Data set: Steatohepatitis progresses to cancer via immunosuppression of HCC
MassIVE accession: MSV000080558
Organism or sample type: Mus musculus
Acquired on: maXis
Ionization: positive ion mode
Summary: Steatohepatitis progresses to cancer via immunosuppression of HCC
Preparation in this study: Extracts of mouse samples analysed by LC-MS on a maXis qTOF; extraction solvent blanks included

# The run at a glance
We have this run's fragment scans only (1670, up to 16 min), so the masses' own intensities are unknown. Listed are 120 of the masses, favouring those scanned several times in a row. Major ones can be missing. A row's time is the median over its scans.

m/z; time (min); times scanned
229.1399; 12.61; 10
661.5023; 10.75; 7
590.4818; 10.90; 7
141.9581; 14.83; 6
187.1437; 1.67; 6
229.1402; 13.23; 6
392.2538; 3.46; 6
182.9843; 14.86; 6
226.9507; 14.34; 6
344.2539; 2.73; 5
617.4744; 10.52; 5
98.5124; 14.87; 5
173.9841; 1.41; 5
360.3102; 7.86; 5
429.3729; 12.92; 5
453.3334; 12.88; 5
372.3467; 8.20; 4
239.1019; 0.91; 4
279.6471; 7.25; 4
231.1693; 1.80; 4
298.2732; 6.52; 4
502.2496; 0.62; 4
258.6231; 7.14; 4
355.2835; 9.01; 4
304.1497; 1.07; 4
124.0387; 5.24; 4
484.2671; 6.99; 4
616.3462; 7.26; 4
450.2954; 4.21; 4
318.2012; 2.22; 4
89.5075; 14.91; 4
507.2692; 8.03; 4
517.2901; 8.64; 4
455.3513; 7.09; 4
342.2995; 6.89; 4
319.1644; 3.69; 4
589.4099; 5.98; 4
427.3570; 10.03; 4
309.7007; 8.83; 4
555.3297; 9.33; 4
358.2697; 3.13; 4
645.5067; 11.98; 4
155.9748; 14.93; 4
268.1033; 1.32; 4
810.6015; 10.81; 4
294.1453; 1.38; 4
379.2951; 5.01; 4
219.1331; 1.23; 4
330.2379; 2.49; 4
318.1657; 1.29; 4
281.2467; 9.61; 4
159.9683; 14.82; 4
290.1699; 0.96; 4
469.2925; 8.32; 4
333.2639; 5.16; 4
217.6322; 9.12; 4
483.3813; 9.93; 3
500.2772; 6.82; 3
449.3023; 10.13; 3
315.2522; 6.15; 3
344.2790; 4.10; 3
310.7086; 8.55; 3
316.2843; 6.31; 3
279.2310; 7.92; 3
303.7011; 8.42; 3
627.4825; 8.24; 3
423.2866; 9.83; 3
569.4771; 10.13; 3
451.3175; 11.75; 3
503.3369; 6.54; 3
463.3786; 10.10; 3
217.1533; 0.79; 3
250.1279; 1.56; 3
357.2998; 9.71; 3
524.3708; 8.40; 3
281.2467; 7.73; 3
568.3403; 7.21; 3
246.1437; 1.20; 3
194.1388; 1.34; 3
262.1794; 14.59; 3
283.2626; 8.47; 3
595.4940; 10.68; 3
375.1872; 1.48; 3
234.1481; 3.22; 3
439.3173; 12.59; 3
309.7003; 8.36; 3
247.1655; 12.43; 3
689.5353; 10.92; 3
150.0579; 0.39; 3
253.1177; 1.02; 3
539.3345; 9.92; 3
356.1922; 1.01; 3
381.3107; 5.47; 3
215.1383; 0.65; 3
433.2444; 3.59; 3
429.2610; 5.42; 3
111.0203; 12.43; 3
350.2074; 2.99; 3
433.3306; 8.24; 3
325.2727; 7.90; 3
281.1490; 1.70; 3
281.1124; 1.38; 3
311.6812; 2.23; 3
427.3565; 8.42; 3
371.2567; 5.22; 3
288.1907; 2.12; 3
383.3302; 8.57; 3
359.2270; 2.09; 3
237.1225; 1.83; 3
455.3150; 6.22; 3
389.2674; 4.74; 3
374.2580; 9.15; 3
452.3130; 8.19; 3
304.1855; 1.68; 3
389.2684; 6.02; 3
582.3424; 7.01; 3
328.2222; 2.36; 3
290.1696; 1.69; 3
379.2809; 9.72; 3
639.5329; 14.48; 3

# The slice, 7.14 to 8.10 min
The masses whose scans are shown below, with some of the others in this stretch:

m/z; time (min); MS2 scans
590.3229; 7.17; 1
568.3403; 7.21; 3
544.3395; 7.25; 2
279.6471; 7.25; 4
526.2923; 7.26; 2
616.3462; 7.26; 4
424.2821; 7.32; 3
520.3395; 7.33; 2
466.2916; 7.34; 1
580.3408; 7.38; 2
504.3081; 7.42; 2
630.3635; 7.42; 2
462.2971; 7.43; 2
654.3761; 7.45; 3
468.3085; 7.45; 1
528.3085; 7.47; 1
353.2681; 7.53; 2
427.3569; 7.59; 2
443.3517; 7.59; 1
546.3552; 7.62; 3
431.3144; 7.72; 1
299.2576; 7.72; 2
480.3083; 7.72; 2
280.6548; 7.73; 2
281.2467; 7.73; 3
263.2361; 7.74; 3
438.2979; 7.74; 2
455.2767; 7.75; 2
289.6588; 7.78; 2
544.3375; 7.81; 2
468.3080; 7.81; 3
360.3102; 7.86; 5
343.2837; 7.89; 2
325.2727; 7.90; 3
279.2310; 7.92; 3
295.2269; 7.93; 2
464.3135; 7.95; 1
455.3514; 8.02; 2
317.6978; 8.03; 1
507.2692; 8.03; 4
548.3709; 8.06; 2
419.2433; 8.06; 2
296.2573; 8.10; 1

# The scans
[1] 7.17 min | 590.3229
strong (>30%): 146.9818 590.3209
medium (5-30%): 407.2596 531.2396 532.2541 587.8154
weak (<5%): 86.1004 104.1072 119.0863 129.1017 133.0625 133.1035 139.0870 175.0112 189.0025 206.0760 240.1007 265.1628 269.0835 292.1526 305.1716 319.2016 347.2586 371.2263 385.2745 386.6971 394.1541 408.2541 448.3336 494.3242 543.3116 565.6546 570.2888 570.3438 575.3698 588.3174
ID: Tentatively the lipid LPC 22:6 (C30H50NO7P, [M+Na]+). A better scan would help confirm this. (p = 0.65).
Annotated peaks: 104.1072 C5H14NO+ | 119.0863 C9H11+ | 133.0625 C7H10NaO+ | 146.9818 C2H5NaO4P+ | 305.1716 C16H26NaO4+ | 347.2586 C22H35O3+ | 385.2745 C25H37O3+ | 407.2596 C27H35O3+ | 532.2541 C27H42NaO7P+•

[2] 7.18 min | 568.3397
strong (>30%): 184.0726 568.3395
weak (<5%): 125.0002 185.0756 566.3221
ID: Comes out with scan 1, and together they fit one molecule, C30H50NO7P, as [M+Na]+ there and [M+H]+ here. That would make the ion C30H51NO7P+.
Annotated peaks: 125.0002 C2H6O4P+ | 184.0726 C5H15NO4P+ | 568.3395 precursor

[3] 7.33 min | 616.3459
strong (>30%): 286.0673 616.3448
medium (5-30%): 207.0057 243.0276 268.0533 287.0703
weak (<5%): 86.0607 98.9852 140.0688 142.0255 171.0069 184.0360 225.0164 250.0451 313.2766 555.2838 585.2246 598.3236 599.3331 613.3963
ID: Ion C27H55NO12P+, likely [M+H]+ of C27H54NO12P; structure open. (p = 0.76). Class: Glycerophospholipids.
Annotated peaks: 142.0255 C2H9NO4P+ | 184.0360 C4H11NO5P+ | 207.0057 C6H8O6P+ | 225.0164 C6H10O7P+ | 286.0673 C8H17NO8P+ | 616.3448 precursor

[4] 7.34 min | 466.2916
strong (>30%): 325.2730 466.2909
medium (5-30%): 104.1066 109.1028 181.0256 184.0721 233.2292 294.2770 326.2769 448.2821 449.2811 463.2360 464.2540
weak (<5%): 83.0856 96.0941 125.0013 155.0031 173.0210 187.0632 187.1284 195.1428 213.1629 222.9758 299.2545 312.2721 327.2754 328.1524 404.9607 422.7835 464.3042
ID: The ion is C22H45NO7P+. (p = 1.00). Class: Glycerophospholipids.
Annotated peaks: 104.1066 C5H14NO+ | 181.0256 C5H10O5P+ | 184.0721 C5H15NO4P+ | 294.2770 C19H36NO+ | 325.2730 C20H37O3+ | 448.2821 C22H43NO6P+ | 466.2909 precursor

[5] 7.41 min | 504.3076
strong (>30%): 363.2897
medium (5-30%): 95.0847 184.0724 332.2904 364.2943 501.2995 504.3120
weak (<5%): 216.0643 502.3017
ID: The ion is C25H47NO7P+. (p = 1.00). Class: Glycerophospholipids.
Annotated peaks: 95.0847 C7H11+ | 184.0724 C5H15NO4P+ | 363.2897 C23H39O3+ | 504.3120 precursor

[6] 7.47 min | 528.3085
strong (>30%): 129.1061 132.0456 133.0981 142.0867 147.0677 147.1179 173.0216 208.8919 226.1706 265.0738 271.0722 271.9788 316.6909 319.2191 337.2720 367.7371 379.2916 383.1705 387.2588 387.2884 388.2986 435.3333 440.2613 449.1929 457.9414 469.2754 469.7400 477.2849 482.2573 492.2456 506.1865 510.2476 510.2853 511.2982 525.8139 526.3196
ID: lysophosphatidylethanolamine; LPE 22:5; C27H46NO7P; [M+H]+.
Annotated peaks: 142.0867 C7H12NO2+ | 147.0677 C9H9NO+• | 173.0216 C3H10O6P+ | 271.0722 C12H16O5P+ | 337.2720 C21H37O3+ | 387.2884 C25H39O3+ | 388.2986 C21H43NO3P+

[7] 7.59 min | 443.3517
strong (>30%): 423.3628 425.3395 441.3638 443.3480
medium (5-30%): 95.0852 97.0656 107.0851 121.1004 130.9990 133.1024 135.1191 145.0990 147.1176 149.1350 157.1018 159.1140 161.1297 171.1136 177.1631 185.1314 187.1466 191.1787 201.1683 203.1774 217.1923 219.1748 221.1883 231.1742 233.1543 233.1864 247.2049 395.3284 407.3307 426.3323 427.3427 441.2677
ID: The ion is C29H47O3+. (p = 0.99).
Annotated peaks: 95.0852 C7H11+ | 97.0656 C6H9O+ | 107.0851 C8H11+ | 121.1004 C9H13+ | 147.1176 C11H15+ | 157.1018 C12H13+ | 177.1631 C13H21+ | 185.1314 C14H17+ | 187.1466 C14H19+ | 191.1787 C14H23+ | 219.1748 C15H23O+ | 221.1883 C15H25O+ | 231.1742 C16H23O+ | 233.1543 C15H21O2+ | 247.2049 C17H27O+ | 395.3284 C28H43O+ | 407.3307 C29H43O+ | 425.3395 C29H45O2+ | 443.3480 precursor

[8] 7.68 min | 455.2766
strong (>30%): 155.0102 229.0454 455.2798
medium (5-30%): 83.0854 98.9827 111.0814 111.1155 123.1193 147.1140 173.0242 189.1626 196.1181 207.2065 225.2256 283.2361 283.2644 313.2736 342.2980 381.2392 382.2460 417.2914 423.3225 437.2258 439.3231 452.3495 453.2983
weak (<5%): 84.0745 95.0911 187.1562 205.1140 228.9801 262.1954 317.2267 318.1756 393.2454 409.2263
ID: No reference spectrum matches. Tentative formulas, best first: C21H44O8P+ 0.33. By mass alone: 111.0814 C7H11O+, 83.0854 C6H11+.

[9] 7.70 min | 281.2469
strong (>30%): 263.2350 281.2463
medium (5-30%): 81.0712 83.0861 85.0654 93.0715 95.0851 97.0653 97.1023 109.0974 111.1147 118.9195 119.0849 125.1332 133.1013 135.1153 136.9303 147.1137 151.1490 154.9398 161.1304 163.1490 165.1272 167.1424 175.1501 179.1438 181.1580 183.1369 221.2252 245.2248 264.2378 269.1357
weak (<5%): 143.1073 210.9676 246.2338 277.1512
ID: The ion is C18H33O2+. (p = 1.00). Class: Fatty Acyls.
Annotated peaks: 83.0861 C6H11+ | 85.0654 C5H9O+ | 95.0851 C7H11+ | 97.0653 C6H9O+ | 119.0849 C9H11+ | 125.1332 C9H17+ | 133.1013 C10H13+ | 143.1073 C8H15O2+ | 151.1490 C11H19+ | 163.1490 C12H19+ | 165.1272 C11H17O+ | 167.1424 C11H19O+ | 179.1438 C12H19O+ | 181.1580 C12H21O+ | 183.1369 C11H19O2+ | 221.2252 C16H29+ | 245.2248 C18H29+ | 246.2338 C18H30+• | 263.2350 C18H31O+ | 281.2463 precursor

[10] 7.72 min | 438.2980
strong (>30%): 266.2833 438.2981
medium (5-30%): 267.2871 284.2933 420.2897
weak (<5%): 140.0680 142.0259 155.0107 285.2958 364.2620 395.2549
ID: Level 3: C21H44NO6P | [M+H]+ | LPE O-16:1 or isomer.
Annotated peaks: 142.0259 C2H9NO4P+ | 155.0107 C3H8O5P+ | 266.2833 C18H36N+ | 284.2933 C18H38NO+ | 364.2620 C18H39NO4P+ | 438.2981 precursor

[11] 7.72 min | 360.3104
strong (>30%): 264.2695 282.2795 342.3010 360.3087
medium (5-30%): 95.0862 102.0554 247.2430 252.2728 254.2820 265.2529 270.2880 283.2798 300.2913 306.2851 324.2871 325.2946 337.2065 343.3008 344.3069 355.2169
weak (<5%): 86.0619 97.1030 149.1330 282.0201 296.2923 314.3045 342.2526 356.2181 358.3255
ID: Ion C20H42NO4+, likely [M+H]+ of C20H41NO4; structure open. (p = 0.88).
Annotated peaks: 95.0862 C7H11+ | 102.0554 C4H8NO2+ | 149.1330 C11H17+ | 247.2430 C18H31+ | 264.2695 C18H34N+ | 265.2529 C18H33O+ | 282.2795 C18H36NO+ | 300.2913 C18H38NO2+ | 314.3045 C19H40NO2+ | 324.2871 C20H38NO2+ | 342.3010 C20H40NO3+ | 360.3087 precursor

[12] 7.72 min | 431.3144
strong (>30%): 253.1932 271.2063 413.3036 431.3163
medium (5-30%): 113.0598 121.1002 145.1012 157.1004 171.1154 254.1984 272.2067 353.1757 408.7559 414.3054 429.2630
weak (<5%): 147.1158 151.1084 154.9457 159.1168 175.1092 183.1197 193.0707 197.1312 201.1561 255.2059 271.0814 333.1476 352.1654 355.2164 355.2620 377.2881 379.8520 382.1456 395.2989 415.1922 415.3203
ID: Ion C27H43O4+, likely [M+H]+ of C27H42O4; structure open. (p = 0.93). Class: Steroids and steroid derivatives.
Annotated peaks: 113.0598 C6H9O2+ | 121.1002 C9H13+ | 145.1012 C11H13+ | 157.1004 C12H13+ | 171.1154 C13H15+ | 197.1312 C15H17+ | 253.1932 C19H25+ | 271.2063 C19H27O+ | 355.2620 C24H35O2+ | 413.3036 C27H41O3+ | 431.3163 precursor

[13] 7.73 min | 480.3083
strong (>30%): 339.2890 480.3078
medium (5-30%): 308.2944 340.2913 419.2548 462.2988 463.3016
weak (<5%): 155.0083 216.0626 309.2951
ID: Level 3: LPE 18:1 | C23H46NO7P | [M+H]+.
Annotated peaks: 308.2944 C20H38NO+ | 339.2890 C21H39O3+ | 419.2548 C21H40O6P+ | 462.2988 C23H45NO6P+ | 480.3078 precursor

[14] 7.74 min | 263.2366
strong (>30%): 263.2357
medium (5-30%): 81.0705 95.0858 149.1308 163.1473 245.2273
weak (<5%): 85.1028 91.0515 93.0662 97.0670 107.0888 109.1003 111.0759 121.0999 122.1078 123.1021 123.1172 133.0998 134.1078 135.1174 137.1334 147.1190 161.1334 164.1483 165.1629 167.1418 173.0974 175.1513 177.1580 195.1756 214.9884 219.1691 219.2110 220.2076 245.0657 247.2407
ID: The ion is C18H31O+. (p = 1.00).
Annotated peaks: 81.0705 C6H9+ | 95.0858 C7H11+ | 109.1003 C8H13+ | 121.0999 C9H13+ | 123.1172 C9H15+ | 134.1078 C10H14+• | 135.1174 C10H15+ | 163.1473 C12H19+ | 165.1629 C12H21+ | 167.1418 C11H19O+ | 219.2110 C16H27+ | 245.2273 C18H29+ | 263.2357 precursor

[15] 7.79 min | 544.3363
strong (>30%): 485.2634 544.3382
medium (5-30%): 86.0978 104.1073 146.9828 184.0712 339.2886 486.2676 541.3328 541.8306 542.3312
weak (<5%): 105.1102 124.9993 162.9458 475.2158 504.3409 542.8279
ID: Ion C26H52NNaO7P+, likely [M+Na]+ of C26H52NO7P; structure open. (p = 0.96).
Annotated peaks: 104.1073 C5H14NO+ | 485.2634 C23H43NaO7P+ | 544.3382 precursor

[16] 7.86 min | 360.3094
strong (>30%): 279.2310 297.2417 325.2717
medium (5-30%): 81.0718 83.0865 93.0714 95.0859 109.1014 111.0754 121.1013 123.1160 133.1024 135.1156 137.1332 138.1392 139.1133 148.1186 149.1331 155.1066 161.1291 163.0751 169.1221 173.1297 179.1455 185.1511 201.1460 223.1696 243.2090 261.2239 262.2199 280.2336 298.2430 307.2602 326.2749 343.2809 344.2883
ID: Ion C20H42NO4+, likely [M+NH4]+ of C20H38O4; structure open. (p = 0.91). Class: Fatty Acyls.
Annotated peaks: 83.0865 C6H11+ | 95.0859 C7H11+ | 109.1014 C8H13+ | 121.1013 C9H13+ | 123.1160 C9H15+ | 135.1156 C10H15+ | 137.1332 C10H17+ | 149.1331 C11H17+ | 155.1066 C9H15O2+ | 169.1221 C10H17O2+ | 243.2090 C18H27+ | 279.2310 C18H31O2+ | 297.2417 C18H33O3+ | 325.2717 C20H37O3+

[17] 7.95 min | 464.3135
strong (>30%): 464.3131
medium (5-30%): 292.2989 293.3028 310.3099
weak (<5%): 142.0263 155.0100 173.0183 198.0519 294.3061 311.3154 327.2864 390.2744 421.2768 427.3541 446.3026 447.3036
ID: Ion C23H47NO6P+, likely [M+H]+ of C23H46NO6P; structure open. (p = 0.97). Class: Glycerophospholipids.
Annotated peaks: 142.0263 C2H9NO4P+ | 155.0100 C3H8O5P+ | 198.0519 C5H13NO5P+ | 292.2989 C20H38N+ | 310.3099 C20H40NO+ | 390.2744 C20H41NO4P+ | 446.3026 C23H45NO5P+ | 464.3131 precursor
Structure candidates for C23H46NO6P [M+H]+, most likely first: 0.14 CCCCCC=CCC=CCCCCCCCCNCCOP(=O)(O)OCC(O)CO (in silico) | 0.86 something else

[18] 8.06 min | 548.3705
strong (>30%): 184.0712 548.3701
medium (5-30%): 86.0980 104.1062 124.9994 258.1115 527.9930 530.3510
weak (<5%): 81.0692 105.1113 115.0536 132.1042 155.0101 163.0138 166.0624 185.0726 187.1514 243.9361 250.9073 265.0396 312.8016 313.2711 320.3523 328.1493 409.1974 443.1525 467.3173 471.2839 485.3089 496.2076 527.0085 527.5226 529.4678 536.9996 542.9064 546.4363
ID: The ion is C28H55NO7P+. A better scan would help confirm this.

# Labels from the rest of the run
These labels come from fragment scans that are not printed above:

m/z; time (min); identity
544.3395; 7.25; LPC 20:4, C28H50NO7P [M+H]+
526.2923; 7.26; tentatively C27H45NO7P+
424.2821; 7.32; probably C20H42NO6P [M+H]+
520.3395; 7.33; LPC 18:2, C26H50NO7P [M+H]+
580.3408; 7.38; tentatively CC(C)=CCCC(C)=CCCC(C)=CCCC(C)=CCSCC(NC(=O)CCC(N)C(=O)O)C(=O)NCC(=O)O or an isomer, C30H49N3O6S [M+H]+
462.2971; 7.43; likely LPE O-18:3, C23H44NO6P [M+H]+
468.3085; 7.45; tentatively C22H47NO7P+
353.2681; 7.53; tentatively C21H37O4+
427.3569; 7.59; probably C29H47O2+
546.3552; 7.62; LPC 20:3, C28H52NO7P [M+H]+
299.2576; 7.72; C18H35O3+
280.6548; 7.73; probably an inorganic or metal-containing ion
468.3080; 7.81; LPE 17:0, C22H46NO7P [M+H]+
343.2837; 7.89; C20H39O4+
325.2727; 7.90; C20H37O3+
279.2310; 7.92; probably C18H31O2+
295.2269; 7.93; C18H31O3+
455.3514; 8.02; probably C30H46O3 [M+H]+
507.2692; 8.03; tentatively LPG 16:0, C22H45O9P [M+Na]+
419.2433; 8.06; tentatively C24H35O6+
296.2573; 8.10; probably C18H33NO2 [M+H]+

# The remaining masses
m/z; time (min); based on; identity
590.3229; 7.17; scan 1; tentatively LPC 22:6, C30H50NO7P [M+Na]+
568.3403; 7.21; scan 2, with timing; probably [M+H]+ of the molecule that gives 590.3229 (tentatively LPC 22:6)
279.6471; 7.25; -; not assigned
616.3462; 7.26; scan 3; probably C27H54NO12P [M+H]+
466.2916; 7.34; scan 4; C22H45NO7P+
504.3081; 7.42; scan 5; C25H47NO7P+
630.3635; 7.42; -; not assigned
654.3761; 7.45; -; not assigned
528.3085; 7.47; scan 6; LPE 22:5, C27H46NO7P [M+H]+
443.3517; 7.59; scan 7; C29H47O3+
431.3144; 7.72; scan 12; probably C27H42O4 [M+H]+
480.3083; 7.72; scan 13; LPE 18:1, C23H46NO7P [M+H]+
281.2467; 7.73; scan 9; C18H33O2+
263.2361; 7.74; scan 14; C18H31O+
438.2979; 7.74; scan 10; tentatively LPE O-16:1 or an isomer, C21H44NO6P [M+H]+
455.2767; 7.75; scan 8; not assigned
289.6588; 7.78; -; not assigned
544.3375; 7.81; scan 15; probably C26H52NO7P [M+Na]+
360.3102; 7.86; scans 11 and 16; probably C20H41NO4 [M+H]+
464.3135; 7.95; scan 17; probably C23H46NO6P [M+H]+
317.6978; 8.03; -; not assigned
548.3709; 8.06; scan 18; probably C28H55NO7P+

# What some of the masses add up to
- At 7.17 min, 2 masses probably come from one molecule, tentatively LPC 22:6 (C30H50NO7P): 590.3229 [M+Na]+ and 568.3403 [M+H]+.